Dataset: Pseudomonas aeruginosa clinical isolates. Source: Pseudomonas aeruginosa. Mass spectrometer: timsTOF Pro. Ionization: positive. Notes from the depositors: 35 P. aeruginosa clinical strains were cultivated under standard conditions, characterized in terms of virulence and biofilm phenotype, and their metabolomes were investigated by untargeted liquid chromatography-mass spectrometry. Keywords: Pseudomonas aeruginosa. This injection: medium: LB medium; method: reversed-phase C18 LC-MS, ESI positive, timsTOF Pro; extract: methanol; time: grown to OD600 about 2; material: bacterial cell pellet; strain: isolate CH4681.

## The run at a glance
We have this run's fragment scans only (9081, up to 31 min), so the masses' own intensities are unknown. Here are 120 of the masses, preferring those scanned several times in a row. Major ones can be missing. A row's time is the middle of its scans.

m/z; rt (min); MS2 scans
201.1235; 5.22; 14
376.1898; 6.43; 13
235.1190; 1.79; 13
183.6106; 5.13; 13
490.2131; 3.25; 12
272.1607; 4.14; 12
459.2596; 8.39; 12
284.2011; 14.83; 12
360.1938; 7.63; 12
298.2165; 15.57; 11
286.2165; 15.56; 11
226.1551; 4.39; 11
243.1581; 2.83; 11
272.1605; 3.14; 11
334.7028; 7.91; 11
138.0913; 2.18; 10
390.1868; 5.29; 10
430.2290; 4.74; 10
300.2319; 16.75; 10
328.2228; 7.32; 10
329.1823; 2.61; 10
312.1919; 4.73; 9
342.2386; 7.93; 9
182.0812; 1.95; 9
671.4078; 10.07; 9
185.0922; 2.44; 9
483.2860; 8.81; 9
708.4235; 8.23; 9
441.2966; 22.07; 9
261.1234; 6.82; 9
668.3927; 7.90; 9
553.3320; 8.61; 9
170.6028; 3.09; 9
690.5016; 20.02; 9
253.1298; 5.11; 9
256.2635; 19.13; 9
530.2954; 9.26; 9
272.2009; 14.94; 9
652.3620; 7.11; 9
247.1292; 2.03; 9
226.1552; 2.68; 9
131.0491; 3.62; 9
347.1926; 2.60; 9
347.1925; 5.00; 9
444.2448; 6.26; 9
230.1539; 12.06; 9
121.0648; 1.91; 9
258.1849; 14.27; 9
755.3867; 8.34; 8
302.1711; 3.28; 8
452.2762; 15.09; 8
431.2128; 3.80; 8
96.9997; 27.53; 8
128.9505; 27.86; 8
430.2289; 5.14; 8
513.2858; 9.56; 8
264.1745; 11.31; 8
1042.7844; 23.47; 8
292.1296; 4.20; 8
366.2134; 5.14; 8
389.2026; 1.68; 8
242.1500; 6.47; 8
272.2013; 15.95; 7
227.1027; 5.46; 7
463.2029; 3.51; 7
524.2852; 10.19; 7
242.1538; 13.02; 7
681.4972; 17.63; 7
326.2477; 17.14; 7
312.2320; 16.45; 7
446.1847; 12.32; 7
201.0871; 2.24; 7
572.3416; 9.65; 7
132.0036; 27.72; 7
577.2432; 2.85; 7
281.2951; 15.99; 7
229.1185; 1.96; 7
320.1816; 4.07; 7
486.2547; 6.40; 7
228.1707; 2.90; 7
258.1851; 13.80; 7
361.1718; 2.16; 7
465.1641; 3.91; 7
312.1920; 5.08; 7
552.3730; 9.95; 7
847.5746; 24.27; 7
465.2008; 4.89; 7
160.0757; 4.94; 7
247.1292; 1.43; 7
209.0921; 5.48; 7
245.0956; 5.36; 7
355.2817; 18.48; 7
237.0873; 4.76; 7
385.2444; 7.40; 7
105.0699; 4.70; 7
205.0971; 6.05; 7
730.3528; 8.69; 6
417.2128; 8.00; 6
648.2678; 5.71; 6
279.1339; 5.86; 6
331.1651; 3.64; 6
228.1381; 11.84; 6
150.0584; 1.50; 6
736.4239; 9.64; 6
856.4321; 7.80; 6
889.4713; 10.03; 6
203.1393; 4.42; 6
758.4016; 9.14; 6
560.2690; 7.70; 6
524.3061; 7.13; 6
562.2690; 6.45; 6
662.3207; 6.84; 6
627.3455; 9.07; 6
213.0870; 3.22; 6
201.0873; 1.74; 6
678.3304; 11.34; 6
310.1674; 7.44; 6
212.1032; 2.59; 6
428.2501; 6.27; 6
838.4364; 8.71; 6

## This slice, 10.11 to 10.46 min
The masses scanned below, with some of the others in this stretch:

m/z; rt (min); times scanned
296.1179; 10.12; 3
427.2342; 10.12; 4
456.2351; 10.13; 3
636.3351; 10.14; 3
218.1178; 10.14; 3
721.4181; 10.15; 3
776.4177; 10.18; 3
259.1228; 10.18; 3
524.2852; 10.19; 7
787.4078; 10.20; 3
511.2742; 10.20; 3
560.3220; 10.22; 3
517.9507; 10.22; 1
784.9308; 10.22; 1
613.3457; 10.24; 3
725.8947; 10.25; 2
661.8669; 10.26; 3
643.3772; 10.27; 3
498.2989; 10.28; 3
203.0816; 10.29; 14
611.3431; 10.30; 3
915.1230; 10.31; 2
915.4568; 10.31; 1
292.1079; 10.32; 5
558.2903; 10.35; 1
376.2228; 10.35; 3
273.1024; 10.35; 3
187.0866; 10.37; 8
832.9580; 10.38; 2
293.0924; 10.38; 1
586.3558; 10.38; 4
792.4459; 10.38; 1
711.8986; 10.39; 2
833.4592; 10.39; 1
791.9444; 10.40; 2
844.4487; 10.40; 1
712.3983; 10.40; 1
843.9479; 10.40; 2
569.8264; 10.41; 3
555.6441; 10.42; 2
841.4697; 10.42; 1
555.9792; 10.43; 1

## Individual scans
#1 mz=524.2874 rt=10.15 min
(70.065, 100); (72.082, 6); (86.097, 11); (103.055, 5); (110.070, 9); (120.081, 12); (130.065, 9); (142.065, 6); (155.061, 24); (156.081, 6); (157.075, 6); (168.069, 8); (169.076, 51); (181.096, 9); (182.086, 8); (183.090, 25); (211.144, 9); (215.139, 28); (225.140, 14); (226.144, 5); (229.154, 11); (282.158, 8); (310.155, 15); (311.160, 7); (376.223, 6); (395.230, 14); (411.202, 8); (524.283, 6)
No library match. No confident formula. Small ions: 156.081 C11H10N+, 155.061 C10H7N2+, 142.065 C10H8N+, 130.065 C9H8N+, 120.081 C8H10N+, 103.055 C8H7+, 86.097 C5H12N+, 70.065 C4H8N+. Possible markers: 70.065 (proline immonium).

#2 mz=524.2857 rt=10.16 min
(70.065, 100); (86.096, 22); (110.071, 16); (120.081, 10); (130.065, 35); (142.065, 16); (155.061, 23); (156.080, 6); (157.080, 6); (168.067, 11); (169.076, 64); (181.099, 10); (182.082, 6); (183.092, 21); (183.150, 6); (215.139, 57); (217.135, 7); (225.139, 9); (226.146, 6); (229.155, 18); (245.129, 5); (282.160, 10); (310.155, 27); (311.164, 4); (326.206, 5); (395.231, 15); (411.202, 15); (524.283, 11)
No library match. No confident formula. Small ions: 169.076 C11H9N2+, 155.061 C10H7N2+, 142.065 C10H8N+, 130.065 C9H8N+, 120.081 C8H10N+, 110.071 C5H8N3+, 86.096 C5H12N+, 70.065 C4H8N+. Possible markers: 130.065 (indole methylene), 110.071 (histidine immonium), 86.096 (leucine or isoleucine immonium).

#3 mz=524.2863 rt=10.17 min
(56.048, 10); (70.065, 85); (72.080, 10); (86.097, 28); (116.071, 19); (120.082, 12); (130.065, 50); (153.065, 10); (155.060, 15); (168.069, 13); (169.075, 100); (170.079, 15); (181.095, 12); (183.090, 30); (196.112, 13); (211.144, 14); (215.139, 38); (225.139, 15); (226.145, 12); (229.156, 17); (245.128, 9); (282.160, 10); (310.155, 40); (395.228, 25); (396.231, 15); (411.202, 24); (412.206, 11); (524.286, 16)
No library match. No confident formula. Small ions: 130.065 C9H8N+, 116.071 C5H10NO2+, 86.097 C5H12N+, 70.065 C4H8N+. Possible markers: 130.065 (indole methylene), 86.097 (leucine or isoleucine immonium), 70.065 (proline immonium).

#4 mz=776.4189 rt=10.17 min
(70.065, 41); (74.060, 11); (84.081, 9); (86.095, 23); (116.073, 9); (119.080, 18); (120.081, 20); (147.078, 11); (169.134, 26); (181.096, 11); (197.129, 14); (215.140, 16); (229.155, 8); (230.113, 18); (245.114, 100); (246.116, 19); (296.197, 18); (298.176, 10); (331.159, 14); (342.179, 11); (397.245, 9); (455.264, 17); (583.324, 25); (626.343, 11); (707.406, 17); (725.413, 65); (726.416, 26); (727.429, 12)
Best ion formula, uncertain: C37H58N7O11+. (p = 0.56).
Annotated peaks:
- 397.245: C19H33N4O5+
- 331.159: C12H27O10+
- 298.176: C14H24N3O4+
- 296.197: C15H26N3O3+
- 245.114: C11H13N6O+
- 230.113: C9H16N3O4+
- 229.155: C11H21N2O3+
- 215.140: C10H19N2O3+
- 197.129: C10H17N2O2+
- 181.096: C9H13N2O2+
- 169.134: C9H17N2O+
- 120.081: C8H10N+
- 86.095: C5H12N+
- 84.081: C5H10N+
- 74.060: C3H8NO+
- 70.065: C4H8N+

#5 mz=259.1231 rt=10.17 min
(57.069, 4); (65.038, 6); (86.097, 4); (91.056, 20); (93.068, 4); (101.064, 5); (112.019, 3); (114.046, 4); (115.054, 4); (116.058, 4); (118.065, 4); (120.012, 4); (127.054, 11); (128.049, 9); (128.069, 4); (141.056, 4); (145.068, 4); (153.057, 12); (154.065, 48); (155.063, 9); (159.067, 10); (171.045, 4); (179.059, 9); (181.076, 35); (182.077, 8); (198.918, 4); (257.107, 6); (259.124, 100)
Best ion formula, uncertain: C18H15N2+. This scan alone may not settle the call. (p = 0.77).
Ranked candidates for C18H14N2 [M+H]+:
- Marinoquinoline C, c1ccc(Cc2nc3ccccc3c3cc[nH]c23)cc1: 0.17
- other: 0.83
Annotated peaks:
- 259.124: precursor
- 181.076: C12H9N2+ (C6H6 lost)
- 154.065: C11H8N+
- 153.057: C11H7N+•
- 128.049: C9H6N+
- 127.054: C10H7+
- 118.065: C8H8N+
- 115.054: C9H7+
- 65.038: C5H5+

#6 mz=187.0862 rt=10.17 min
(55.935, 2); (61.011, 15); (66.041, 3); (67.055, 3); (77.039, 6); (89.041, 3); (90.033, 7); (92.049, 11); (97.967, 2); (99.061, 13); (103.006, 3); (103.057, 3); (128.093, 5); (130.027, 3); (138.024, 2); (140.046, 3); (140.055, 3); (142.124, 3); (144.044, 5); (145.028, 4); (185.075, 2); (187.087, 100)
Ion formula C11H11N2O+; adduct and structure open. This scan alone may not settle the call.

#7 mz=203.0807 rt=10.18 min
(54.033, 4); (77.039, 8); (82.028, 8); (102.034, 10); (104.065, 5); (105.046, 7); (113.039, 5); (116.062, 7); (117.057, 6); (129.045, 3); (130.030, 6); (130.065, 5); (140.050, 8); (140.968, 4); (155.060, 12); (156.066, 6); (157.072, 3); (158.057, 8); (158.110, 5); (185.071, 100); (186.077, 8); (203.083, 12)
Tentatively Vasicinone, O=c1c2ccccc2nc2n1CCC2O (C11H10N2O2, [M+H]+). (p = 0.64).
Ranked candidates for C11H10N2O2 [M+H]+:
- Vasicinone, O=c1c2ccccc2nc2n1CCC2O: 0.64
- other: 0.36
Annotated peaks:
- 203.083: precursor
- 185.071: C11H9N2O+ (H2O lost)
- 155.060: C10H7N2+ (CH4O2 lost)
- 140.050: C10H6N+ (CH5NO2 lost)
- 130.065: C9H8N+ (C2H3NO2 lost)
- 113.039: C9H5+ (C2H6N2O2 lost)
- 105.046: C6H5N2+ (C5H6O2 lost)
- 102.034: C7H4N+
- 77.039: C6H5+
- 54.033: C3H4N+

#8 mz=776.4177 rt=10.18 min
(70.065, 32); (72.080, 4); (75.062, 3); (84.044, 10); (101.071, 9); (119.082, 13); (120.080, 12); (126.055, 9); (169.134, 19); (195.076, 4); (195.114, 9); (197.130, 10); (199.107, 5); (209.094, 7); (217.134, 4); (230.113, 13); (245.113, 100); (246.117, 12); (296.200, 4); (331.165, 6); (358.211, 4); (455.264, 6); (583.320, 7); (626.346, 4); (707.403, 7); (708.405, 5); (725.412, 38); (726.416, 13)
Best ion formula, uncertain: C37H58N7O11+. (p = 0.56).
Annotated peaks:
- 331.165: C18H23N2O4+
- 245.113: C10H17N2O5+
- 230.113: C9H16N3O4+
- 217.134: C13H17N2O+
- 169.134: C9H17N2O+
- 126.055: C6H8NO2+
- 120.080: C8H10N+
- 119.082: C4H11N2O2+
- 101.071: C4H9N2O+
- 84.044: C4H6NO+
- 70.065: C4H8N+

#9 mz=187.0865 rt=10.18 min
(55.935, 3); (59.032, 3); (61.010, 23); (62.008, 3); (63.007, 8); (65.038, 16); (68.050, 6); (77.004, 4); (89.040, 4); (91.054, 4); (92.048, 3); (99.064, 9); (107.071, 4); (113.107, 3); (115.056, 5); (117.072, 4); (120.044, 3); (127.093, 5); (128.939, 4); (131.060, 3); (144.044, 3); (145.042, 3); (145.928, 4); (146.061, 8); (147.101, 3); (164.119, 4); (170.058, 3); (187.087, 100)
Best ion formula, uncertain: C11H11N2O+.

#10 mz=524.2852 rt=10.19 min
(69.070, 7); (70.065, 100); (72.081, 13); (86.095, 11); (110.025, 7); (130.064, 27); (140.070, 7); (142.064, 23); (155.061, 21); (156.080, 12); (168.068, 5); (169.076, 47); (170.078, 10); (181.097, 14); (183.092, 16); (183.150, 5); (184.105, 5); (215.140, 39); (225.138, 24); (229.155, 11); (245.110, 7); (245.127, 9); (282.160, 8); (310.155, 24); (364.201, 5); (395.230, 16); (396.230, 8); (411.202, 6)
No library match. No confident formula. Small ions: 72.081 C4H10N+, 70.065 C4H8N+, 69.070 C5H9+. Possible markers: 70.065 (proline immonium).

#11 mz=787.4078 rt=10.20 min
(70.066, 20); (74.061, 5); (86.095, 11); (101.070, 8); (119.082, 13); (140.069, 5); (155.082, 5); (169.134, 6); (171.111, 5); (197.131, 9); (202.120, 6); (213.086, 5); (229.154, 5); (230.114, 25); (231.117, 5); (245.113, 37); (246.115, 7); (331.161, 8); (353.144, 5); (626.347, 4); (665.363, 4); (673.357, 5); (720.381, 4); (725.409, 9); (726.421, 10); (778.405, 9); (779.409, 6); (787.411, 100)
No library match. No confident formula. Small ions: 169.134 C9H17N2O+, 155.082 C7H11N2O2+, 119.082 C4H11N2O2+, 101.070 C4H9N2O+, 70.066 C4H8N+. Possible markers: 70.066 (proline immonium).

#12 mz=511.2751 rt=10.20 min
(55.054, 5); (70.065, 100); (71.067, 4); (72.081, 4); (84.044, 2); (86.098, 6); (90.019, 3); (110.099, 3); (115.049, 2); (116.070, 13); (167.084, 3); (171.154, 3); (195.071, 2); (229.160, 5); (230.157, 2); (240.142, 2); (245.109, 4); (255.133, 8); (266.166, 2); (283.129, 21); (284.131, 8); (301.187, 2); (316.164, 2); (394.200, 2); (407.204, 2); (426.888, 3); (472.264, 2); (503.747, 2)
C24H39N4O8+; most likely C24H38N4O8 as [M+H]+. No structure assigned. This scan alone may not settle the call. (p = 0.89).
Annotated peaks:
- 283.129: C13H19N2O5+
- 116.070: C5H10NO2+
- 72.081: C4H10N+
- 70.065: C4H8N+
- 55.054: C4H7+

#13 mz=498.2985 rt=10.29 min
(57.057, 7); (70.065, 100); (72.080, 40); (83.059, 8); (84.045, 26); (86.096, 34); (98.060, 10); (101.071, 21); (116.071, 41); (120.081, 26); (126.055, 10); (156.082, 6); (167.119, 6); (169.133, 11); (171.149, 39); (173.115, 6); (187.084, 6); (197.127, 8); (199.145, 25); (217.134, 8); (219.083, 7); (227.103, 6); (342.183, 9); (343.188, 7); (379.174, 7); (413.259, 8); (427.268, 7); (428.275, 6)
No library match. No confident formula. Small ions: 171.149 C9H19N2O+, 126.055 C6H8NO2+, 120.081 C8H10N+, 116.071 C5H10NO2+, 101.071 C4H9N2O+, 98.060 C5H8NO+, 86.096 C5H12N+, 84.045 C4H6NO+, 72.080 C4H10N+, 70.065 C4H8N+. Possible markers: 120.081 (phenylalanine immonium), 86.096 (leucine or isoleucine immonium), 84.045 (glutamate or glutamine fragment).

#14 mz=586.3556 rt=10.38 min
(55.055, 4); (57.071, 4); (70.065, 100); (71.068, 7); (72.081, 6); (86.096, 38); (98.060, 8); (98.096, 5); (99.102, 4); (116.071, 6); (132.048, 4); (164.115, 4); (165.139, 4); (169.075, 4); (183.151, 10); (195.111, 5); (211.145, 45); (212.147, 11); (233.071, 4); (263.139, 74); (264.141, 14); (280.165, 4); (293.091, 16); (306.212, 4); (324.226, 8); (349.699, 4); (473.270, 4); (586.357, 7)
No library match. No confident formula. Small ions: 98.096 C6H12N+, 98.060 C5H8NO+, 72.081 C4H10N+, 70.065 C4H8N+. Possible markers: 70.065 (proline immonium).

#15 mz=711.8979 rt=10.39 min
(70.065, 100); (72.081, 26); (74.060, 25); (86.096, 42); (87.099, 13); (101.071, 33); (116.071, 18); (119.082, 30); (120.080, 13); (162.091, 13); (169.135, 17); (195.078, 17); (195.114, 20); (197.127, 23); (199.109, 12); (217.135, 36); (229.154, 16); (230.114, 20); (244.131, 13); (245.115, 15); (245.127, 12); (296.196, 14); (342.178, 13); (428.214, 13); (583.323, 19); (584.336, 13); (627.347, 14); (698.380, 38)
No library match. No confident formula. Small ions: 120.080 C8H10N+, 119.082 C4H11N2O2+, 116.071 C5H10NO2+, 101.071 C4H9N2O+, 86.096 C5H12N+, 74.060 C3H8NO+, 72.081 C4H10N+, 70.065 C4H8N+. Possible markers: 86.096 (leucine or isoleucine immonium), 70.065 (proline immonium).

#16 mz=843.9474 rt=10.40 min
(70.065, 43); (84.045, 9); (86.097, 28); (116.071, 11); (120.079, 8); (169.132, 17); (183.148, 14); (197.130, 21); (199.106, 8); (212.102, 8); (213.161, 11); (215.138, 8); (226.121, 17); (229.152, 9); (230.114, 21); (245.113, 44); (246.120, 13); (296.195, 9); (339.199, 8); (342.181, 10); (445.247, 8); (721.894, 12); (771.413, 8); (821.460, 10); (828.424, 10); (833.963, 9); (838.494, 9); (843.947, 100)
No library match. No confident formula. Small ions: 116.071 C5H10NO2+, 86.097 C5H12N+, 70.065 C4H8N+. Possible markers: 86.097 (leucine or isoleucine immonium), 70.065 (proline immonium).

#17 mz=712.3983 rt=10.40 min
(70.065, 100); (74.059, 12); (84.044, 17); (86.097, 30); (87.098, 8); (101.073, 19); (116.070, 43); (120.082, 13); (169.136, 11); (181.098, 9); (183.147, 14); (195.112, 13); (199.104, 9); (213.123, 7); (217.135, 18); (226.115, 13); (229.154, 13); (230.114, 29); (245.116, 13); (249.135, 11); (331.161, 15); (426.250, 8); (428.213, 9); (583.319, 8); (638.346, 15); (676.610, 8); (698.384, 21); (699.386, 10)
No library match. No confident formula. Small ions: 116.070 C5H10NO2+, 84.044 C4H6NO+, 70.065 C4H8N+. Possible markers: 84.044 (glutamate or glutamine fragment), 70.065 (proline immonium).

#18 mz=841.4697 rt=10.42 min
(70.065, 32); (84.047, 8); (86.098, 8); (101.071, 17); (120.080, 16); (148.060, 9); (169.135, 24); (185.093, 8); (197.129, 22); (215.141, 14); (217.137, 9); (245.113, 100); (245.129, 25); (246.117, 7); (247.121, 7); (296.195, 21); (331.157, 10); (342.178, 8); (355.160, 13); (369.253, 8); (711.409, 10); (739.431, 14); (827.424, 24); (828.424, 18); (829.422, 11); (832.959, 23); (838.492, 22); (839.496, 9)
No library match. No confident formula. Small ions: 101.071 C4H9N2O+, 70.065 C4H8N+. Possible markers: 70.065 (proline immonium).

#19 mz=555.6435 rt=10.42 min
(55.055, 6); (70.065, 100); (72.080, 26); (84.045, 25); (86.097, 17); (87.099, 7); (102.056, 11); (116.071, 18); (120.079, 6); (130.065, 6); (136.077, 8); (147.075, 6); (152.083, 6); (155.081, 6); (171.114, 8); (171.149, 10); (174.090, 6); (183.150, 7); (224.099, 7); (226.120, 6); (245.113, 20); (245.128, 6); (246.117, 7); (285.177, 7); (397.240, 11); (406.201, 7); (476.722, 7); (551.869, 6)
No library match. No confident formula. Small ions: 171.149 C9H19N2O+, 130.065 C9H8N+, 116.071 C5H10NO2+, 86.097 C5H12N+, 84.045 C4H6NO+, 70.065 C4H8N+. Possible markers: 86.097 (leucine or isoleucine immonium), 84.045 (glutamate or glutamine fragment), 70.065 (proline immonium).

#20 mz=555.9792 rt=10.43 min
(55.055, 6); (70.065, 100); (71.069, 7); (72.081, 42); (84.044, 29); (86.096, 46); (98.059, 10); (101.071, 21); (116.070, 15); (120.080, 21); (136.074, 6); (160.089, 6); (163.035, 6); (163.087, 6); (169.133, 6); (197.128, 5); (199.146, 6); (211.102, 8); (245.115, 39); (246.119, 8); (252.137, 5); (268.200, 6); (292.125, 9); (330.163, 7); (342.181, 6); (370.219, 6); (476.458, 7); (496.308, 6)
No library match. No confident formula. Small ions: 169.133 C9H17N2O+, 120.080 C8H10N+, 101.071 C4H9N2O+, 86.096 C5H12N+, 84.044 C4H6NO+, 72.081 C4H10N+, 70.065 C4H8N+, 55.055 C4H7+. Possible markers: 120.080 (phenylalanine immonium), 86.096 (leucine or isoleucine immonium), 84.044 (glutamate or glutamine fragment).

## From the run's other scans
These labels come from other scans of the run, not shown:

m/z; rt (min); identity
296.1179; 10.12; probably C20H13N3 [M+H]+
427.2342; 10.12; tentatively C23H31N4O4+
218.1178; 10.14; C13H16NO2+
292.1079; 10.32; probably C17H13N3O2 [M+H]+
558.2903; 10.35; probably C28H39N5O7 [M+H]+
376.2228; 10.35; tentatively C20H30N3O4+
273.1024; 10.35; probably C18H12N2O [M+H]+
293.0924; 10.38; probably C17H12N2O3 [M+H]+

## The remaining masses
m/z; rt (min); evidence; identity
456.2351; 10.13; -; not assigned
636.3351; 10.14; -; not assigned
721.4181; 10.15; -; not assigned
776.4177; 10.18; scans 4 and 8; tentatively C37H58N7O11+
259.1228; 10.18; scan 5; tentatively C18H15N2+
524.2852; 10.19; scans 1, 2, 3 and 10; not assigned
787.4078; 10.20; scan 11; not assigned
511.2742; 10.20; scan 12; probably C24H38N4O8 [M+H]+
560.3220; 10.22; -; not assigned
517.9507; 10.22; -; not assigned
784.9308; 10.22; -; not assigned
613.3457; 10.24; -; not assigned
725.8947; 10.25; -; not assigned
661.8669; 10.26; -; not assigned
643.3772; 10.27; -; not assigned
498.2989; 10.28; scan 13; not assigned
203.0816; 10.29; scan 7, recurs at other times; tentatively Vasicinone, C11H10N2O2 [M+H]+ (perhaps background, or a peak's tail)
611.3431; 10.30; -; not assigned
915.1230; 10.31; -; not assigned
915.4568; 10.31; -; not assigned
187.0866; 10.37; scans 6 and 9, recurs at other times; probably C11H11N2O+ (perhaps background, or a peak's tail)
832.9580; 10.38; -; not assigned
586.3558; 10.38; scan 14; not assigned
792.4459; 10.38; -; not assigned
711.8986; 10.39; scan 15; not assigned
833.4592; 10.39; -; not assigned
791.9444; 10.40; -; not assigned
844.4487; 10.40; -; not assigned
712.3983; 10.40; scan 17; not assigned
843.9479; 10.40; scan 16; not assigned
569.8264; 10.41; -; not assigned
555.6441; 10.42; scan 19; not assigned
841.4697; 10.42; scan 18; not assigned
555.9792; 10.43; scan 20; not assigned